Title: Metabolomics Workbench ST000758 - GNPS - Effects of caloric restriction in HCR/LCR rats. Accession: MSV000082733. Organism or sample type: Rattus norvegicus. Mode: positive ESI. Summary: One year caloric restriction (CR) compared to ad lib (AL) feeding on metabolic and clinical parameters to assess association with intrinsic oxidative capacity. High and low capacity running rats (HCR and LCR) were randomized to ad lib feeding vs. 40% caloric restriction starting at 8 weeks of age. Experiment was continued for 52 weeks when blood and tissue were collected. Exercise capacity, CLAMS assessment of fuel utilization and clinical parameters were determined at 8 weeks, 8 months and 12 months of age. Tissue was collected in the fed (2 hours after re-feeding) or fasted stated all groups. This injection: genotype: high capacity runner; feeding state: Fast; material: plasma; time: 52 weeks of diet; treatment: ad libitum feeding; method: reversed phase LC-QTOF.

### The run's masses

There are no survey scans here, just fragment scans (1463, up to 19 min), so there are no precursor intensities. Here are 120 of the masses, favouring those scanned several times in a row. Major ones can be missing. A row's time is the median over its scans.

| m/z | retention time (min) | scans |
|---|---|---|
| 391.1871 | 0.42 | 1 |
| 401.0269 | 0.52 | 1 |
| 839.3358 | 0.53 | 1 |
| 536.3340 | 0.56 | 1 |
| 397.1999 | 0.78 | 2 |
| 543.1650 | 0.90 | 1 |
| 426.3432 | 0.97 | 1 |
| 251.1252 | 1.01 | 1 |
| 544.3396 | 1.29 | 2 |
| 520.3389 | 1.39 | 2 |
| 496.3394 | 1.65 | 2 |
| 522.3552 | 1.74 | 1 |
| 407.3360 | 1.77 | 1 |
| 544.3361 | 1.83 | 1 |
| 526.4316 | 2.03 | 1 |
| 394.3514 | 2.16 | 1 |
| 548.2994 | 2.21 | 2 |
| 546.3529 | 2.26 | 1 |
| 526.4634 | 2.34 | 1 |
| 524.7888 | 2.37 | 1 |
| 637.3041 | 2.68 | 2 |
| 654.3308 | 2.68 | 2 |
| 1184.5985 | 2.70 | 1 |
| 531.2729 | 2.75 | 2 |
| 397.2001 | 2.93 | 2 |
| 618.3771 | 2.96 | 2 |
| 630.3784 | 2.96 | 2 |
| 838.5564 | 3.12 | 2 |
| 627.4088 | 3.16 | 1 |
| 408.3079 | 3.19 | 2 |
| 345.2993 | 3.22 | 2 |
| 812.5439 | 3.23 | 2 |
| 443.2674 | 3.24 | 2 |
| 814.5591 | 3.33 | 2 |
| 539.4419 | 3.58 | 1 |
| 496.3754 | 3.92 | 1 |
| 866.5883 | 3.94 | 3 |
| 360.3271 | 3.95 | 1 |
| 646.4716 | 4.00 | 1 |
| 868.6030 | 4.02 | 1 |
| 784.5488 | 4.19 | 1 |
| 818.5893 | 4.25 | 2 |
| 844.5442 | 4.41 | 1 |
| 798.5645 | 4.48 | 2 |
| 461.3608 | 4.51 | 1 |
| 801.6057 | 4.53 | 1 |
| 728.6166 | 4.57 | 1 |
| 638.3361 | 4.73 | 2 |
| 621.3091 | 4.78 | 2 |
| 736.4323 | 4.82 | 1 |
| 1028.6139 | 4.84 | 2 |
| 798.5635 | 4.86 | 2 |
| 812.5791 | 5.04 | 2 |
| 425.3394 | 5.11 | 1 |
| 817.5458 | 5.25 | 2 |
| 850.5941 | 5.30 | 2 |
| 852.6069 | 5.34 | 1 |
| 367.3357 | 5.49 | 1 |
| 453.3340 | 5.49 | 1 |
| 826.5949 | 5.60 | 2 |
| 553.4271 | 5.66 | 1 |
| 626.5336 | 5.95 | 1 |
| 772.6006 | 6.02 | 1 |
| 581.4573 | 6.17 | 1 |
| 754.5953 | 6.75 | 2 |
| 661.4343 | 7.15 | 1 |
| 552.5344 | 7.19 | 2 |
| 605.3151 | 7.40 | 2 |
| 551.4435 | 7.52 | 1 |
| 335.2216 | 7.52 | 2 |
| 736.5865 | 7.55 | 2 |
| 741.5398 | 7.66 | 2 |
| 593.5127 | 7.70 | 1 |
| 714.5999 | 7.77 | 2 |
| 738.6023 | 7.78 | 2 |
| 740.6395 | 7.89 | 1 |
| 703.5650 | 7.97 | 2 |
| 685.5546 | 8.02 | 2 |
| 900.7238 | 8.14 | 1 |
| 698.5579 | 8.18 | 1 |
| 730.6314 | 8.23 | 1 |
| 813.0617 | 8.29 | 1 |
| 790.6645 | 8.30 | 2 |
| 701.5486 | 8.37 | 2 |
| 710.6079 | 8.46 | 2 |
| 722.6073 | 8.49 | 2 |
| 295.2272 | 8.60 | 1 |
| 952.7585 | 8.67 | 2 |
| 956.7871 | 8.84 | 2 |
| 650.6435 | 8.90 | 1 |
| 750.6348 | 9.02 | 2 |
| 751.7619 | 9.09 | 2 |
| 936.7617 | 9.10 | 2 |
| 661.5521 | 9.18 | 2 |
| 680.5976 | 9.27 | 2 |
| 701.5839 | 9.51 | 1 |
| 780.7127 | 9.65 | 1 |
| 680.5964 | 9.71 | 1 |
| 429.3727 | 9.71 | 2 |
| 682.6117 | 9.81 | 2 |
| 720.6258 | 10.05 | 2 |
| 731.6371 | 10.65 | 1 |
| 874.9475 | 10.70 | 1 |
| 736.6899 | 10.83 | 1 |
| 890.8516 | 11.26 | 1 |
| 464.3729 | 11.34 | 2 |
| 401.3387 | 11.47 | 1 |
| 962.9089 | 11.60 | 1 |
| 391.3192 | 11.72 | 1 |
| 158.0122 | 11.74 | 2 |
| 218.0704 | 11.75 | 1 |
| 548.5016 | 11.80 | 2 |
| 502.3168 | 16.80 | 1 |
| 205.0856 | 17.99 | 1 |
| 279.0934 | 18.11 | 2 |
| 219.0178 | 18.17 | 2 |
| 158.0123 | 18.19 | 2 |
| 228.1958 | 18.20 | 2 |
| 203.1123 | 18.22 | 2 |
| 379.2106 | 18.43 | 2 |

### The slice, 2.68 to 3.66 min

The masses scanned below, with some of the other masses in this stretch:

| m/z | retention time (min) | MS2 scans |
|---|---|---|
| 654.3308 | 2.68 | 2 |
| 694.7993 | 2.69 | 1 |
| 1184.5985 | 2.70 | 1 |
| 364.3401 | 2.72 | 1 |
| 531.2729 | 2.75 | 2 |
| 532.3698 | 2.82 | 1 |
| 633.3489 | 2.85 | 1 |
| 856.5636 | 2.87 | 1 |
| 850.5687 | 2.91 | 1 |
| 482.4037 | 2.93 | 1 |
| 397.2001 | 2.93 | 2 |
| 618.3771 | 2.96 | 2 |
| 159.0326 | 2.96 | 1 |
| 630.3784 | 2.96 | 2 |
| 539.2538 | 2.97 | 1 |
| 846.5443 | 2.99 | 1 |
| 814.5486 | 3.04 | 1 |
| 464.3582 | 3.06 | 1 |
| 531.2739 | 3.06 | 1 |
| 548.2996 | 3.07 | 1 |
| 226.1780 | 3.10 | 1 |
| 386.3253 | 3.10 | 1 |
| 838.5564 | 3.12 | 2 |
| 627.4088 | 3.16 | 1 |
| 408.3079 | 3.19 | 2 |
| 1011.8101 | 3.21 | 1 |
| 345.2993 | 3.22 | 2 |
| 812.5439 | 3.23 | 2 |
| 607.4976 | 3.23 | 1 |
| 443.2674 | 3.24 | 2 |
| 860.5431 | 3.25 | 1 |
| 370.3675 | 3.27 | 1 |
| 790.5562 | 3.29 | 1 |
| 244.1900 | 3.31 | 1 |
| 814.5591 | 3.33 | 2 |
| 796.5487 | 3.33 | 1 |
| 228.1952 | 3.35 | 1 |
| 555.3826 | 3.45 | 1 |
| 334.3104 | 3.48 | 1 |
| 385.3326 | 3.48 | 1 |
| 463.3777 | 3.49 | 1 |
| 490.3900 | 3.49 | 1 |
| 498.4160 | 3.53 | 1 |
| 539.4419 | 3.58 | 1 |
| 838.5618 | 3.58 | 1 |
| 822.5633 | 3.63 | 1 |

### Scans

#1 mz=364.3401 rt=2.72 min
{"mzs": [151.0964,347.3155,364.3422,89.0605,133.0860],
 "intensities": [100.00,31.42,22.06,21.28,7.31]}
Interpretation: Likely 2-[2-(2-tetradecoxyethoxy)ethoxy]ethanol, CCCCCCCCCCCCCCOCCOCCOCCO or a close isomer (C20H42O4, [M+NH4]+).
Peaks: 364.3422 C20H46NO4+ (precursor); 347.3155 C20H43O4+ loss of NH3; 151.0964 C6H15O4+

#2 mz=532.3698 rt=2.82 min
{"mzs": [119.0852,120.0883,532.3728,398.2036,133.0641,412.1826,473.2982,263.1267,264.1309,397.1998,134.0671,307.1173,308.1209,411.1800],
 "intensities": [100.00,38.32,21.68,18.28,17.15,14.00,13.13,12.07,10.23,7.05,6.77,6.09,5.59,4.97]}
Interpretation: Losses from the precursor: C3H9N to 473.2982. Small ions: 119.0852 C9H11+.

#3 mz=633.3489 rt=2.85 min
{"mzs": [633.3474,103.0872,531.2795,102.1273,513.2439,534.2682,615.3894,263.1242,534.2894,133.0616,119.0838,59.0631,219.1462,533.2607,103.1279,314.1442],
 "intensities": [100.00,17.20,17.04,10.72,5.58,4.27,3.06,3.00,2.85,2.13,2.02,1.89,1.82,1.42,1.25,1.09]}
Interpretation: Small ions: 103.0872 C4H11N2O+, 102.1273 C6H16N+.

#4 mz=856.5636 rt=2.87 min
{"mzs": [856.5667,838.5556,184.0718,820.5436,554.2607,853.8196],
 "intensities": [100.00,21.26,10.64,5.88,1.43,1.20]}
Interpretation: Losses from the precursor: H2O to 838.5556, 2 H2O to 820.5436.

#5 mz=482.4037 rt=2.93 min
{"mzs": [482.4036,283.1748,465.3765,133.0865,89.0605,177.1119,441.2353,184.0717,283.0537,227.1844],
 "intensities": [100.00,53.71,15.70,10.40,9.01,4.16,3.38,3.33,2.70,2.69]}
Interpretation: Ion C25H56NO7+, likely [M+NH4]+ of C25H52O7; structure open.
Peaks: 482.4036 C25H56NO7+ (precursor); 465.3765 C25H53O7+ loss of NH3; 283.1748 C12H27O7+ loss of C13H29N
Chance of each structure for C25H52O7 [M+NH4]+: CCCCCCCCCCCCCOCCOCCOCCOCCOCCOCCO 0.22; CCCCCCCCCCCC(C)OCCOCCOCCOCCOCCOCCO (in silico) 0.10; other 0.68

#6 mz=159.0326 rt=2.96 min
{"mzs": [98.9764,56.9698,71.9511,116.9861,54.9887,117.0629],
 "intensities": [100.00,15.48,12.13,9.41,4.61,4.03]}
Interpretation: Likely inorganic or metal-containing ion.

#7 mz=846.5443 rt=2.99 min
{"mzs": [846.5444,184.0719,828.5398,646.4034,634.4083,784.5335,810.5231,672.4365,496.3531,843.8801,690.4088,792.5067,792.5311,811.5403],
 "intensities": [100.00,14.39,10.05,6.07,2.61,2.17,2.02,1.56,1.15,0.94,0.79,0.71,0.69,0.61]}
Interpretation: Losses from the precursor: H2O to 828.5398, 2 H2O to 810.5231.

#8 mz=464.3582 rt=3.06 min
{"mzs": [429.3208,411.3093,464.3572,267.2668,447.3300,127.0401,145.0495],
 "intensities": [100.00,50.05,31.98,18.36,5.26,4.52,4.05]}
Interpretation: Ion C24H50NO7+, likely [M+NH4]+ of C24H46O7; structure open.
Peaks: 464.3572 C24H50NO7+ (precursor); 447.3300 C24H47O7+ loss of NH3; 429.3208 C24H45O6+ loss of H2O + NH3; 411.3093 C24H43O5+ loss of 2 H2O + NH3; 267.2668 C18H35O+ loss of C6H15NO6; 145.0495 C6H9O4+
Chance of each structure for C24H46O7 [M+NH4]+: CCCCCCCCCCCCCCCCCC(=O)OCC1OC(O)C(O)C(O)C1O 0.21; CCCCCCCCCCCCCCCCCC(=O)OC1C(O)OC(CO)C(O)C1O 0.05; CCCCCCCCCCCCCCCCCC(=O)OC1C(O)C(O)OC(CO)C1O 0.04; CCCCCCCCCCCCCCCCCC(=O)OC1C(O)C(O)C(O)C(O)C1O 0.04; CCCCCCCCCCCCCCCCCC(=O)OCC(O)C(O)C(O)C(O)C=O 0.03; other 0.63

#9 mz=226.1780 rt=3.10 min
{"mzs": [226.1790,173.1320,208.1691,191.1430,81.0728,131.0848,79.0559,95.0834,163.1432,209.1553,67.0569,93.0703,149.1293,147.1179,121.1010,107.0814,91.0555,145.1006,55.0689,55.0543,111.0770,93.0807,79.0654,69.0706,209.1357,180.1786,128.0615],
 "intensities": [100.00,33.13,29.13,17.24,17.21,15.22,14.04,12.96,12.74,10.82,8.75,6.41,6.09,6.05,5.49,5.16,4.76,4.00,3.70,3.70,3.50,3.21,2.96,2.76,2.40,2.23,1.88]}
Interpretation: Best ion formula, uncertain: C13H24NO2+. A better scan would help confirm this.
Peaks: 226.1790 C13H24NO2+ (precursor); 208.1691 C13H22NO+ loss of H2O; 191.1430 C13H19O+ loss of H2O + NH3; 173.1320 C13H17+ loss of 2 H2O + NH3; 147.1179 C11H15+; 145.1006 C11H13+; 131.0848 C10H11+; 121.1010 C9H13+ loss of C4H11NO2; 93.0703 C7H9+ loss of C6H15NO2; 69.0706 C5H9+ loss of C8H15NO2; 55.0543 C4H7+ loss of C9H17NO2

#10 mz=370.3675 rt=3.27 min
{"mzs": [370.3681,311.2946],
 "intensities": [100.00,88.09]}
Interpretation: Likely Choline stearate, CCCCCCCCCCCCCCCCCC(=O)OCC[N+](C)(C)C or a close isomer (C23H48NO2, [M]+). Likely class: Organonitrogen compounds.
Peaks: 370.3681 C23H48NO2+ (precursor); 311.2946 C20H39O2+ loss of C3H9N

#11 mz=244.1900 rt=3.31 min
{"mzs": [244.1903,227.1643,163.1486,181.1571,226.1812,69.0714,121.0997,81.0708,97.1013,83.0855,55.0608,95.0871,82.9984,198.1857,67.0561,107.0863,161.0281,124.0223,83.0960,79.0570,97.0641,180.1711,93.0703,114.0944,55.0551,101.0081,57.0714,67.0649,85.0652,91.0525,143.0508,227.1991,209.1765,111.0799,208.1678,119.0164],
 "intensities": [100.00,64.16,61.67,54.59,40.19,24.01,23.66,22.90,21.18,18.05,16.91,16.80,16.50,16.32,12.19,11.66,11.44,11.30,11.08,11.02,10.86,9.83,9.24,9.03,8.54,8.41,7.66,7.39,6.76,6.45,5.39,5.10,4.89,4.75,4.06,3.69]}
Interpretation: Composition C13H26NO3+; not identified further.
Peaks: 244.1903 C13H26NO3+ (precursor); 227.1643 C13H23O3+ loss of NH3; 226.1812 C13H24NO2+ loss of H2O; 198.1857 C12H24NO+ loss of CH2O2; 163.1486 C12H19+; 111.0799 C7H11O+ loss of C6H15NO2; 107.0863 C8H11+; 97.1013 C7H13+ loss of C6H13NO3; 97.0641 C6H9O+ loss of C7H17NO2; 93.0703 C7H9+; 85.0652 C5H9O+ loss of C8H17NO2; 83.0855 C6H11+ loss of C7H15NO3; 81.0708 C6H9+ loss of C7H17NO3; 55.0551 C4H7+ loss of C9H19NO3
Chance of each structure for C13H25NO3 [M+H]+: 13-amino-13-oxotridecanoic acid, NC(=O)CCCCCCCCCCCC(=O)O (in silico) 0.11; other 0.89

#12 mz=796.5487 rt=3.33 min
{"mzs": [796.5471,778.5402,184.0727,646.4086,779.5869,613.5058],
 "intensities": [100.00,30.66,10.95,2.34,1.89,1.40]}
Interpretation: Ion C44H79NO9P+, likely [M+H]+ of C44H78NO9P; structure open.
Peaks: 796.5471 C44H79NO9P+ (precursor); 778.5402 C44H77NO8P+ loss of H2O; 646.4086 C33H61NO9P+ loss of C11H18; 184.0727 C5H15NO4P+

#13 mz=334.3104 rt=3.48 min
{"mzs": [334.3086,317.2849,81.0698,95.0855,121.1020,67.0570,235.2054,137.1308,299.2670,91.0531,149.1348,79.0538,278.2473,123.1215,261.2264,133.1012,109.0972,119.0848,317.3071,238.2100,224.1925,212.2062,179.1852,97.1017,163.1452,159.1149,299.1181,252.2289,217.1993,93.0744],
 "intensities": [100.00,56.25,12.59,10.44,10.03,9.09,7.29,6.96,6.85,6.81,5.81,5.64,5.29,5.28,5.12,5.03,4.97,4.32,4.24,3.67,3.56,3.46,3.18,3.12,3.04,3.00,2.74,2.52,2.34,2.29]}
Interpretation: Composition C22H40NO+; not identified further.
Peaks: 334.3086 C22H40NO+ (precursor); 317.2849 C22H37O+ loss of NH3; 278.2473 C18H32NO+ loss of C4H8; 235.2054 C16H27O+ loss of C6H13N; 133.1012 C10H13+; 121.1020 C9H13+; 119.0848 C9H11+; 97.1017 C7H13+; 95.0855 C7H11+; 81.0698 C6H9+; 79.0538 C6H7+

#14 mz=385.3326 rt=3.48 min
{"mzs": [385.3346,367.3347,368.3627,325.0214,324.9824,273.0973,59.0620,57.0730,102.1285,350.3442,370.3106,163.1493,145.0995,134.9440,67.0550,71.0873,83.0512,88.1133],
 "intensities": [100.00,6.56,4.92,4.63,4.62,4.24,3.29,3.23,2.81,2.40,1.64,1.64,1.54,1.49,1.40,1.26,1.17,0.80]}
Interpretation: Small ions: 163.1493 C12H19+, 102.1285 C6H16N+, 67.0550 C5H7+.

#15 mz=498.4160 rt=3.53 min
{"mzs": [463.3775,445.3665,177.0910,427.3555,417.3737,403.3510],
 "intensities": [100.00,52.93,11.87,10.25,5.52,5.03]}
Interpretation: Ion C29H56NO5+, likely [M+NH4]+ of C29H52O5; structure open.
Peaks: 463.3775 C29H51O4+ loss of H2O + NH3; 445.3665 C29H49O3+ loss of 2 H2O + NH3; 427.3555 C29H47O2+; 417.3737 C28H49O2+; 177.0910 C11H13O2+

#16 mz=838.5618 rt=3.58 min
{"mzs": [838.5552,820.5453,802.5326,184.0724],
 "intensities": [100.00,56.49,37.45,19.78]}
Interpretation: Tentatively the lipid PC 38:6;O2 (C46H80NO10P, [M+H]+).
Peaks: 838.5552 C46H81NO10P+ (precursor); 820.5453 C46H79NO9P+ loss of H2O; 184.0724 C5H15NO4P+

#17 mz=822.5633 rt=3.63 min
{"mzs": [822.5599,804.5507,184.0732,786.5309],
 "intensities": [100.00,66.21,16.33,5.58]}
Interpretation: Likely the lipid PC 38:6;O (C46H80NO9P, [M+H]+).
Peaks: 822.5599 C46H81NO9P+ (precursor); 804.5507 C46H79NO8P+ loss of H2O; 184.0732 C5H15NO4P+

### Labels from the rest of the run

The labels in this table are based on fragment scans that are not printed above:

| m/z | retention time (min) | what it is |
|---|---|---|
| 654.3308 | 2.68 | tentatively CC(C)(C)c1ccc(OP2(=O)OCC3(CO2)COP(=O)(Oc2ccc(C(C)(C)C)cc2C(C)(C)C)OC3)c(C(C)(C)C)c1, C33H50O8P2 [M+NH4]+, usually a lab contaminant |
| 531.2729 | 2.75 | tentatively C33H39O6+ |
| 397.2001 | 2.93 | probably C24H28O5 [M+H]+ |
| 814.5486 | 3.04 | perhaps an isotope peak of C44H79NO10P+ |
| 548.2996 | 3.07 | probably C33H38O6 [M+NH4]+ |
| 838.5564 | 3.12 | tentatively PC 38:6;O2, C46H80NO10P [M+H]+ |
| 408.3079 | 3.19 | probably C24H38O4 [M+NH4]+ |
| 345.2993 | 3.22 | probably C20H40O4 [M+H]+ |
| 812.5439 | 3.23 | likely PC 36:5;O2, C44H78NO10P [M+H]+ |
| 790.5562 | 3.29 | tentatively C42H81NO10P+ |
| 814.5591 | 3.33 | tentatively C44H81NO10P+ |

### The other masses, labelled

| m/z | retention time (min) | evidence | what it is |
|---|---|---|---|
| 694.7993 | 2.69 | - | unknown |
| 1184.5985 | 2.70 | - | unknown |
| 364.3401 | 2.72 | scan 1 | likely 2-[2-(2-tetradecoxyethoxy)ethoxy]ethanol or an isomer, C20H42O4 [M+NH4]+, usually a lab contaminant |
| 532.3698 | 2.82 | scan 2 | unknown |
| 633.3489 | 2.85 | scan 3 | unknown |
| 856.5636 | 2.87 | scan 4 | unknown |
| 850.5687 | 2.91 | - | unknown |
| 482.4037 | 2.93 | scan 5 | probably C25H52O7 [M+NH4]+ |
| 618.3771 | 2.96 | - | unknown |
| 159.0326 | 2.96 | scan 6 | probably an inorganic or metal-containing ion |
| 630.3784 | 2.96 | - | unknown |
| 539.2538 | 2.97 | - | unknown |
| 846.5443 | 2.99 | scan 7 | unknown |
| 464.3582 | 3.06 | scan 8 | probably C24H46O7 [M+NH4]+ |
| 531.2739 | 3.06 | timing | probably [M+H]+ of the molecule that gives 548.2996 (C33H38O6) |
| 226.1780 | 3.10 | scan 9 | tentatively C13H24NO2+ |
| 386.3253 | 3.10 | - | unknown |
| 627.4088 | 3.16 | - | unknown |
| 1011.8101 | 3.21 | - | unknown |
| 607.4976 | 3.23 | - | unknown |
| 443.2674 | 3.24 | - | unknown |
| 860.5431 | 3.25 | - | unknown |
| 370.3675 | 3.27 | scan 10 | likely Choline stearate or an isomer, C23H48NO2 [M]+ |
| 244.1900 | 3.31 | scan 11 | C13H26NO3+ |
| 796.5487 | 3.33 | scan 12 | probably C44H78NO9P [M+H]+ |
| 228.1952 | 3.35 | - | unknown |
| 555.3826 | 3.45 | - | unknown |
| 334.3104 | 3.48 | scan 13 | C22H40NO+ |
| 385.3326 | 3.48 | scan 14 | unknown |
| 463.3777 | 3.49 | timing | probably [M+H-H2O]+ of the molecule that gives 498.4160 (C29H52O5) |
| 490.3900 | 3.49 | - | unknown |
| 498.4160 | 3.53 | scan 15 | probably C29H52O5 [M+NH4]+ |
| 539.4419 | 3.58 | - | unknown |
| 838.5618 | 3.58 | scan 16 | tentatively PC 38:6;O2, C46H80NO10P [M+H]+ |
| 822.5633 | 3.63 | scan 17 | likely PC 38:6;O, C46H80NO9P [M+H]+ |

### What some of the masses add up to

- At 3.07 min, 2 masses probably come from one molecule, C33H38O6: 548.2996 [M+NH4]+ and 531.2739 [M+H]+.
- At 3.53 min, 2 masses probably come from one molecule, C29H52O5: 498.4160 [M+NH4]+ and 463.3777 [M+H-H2O]+.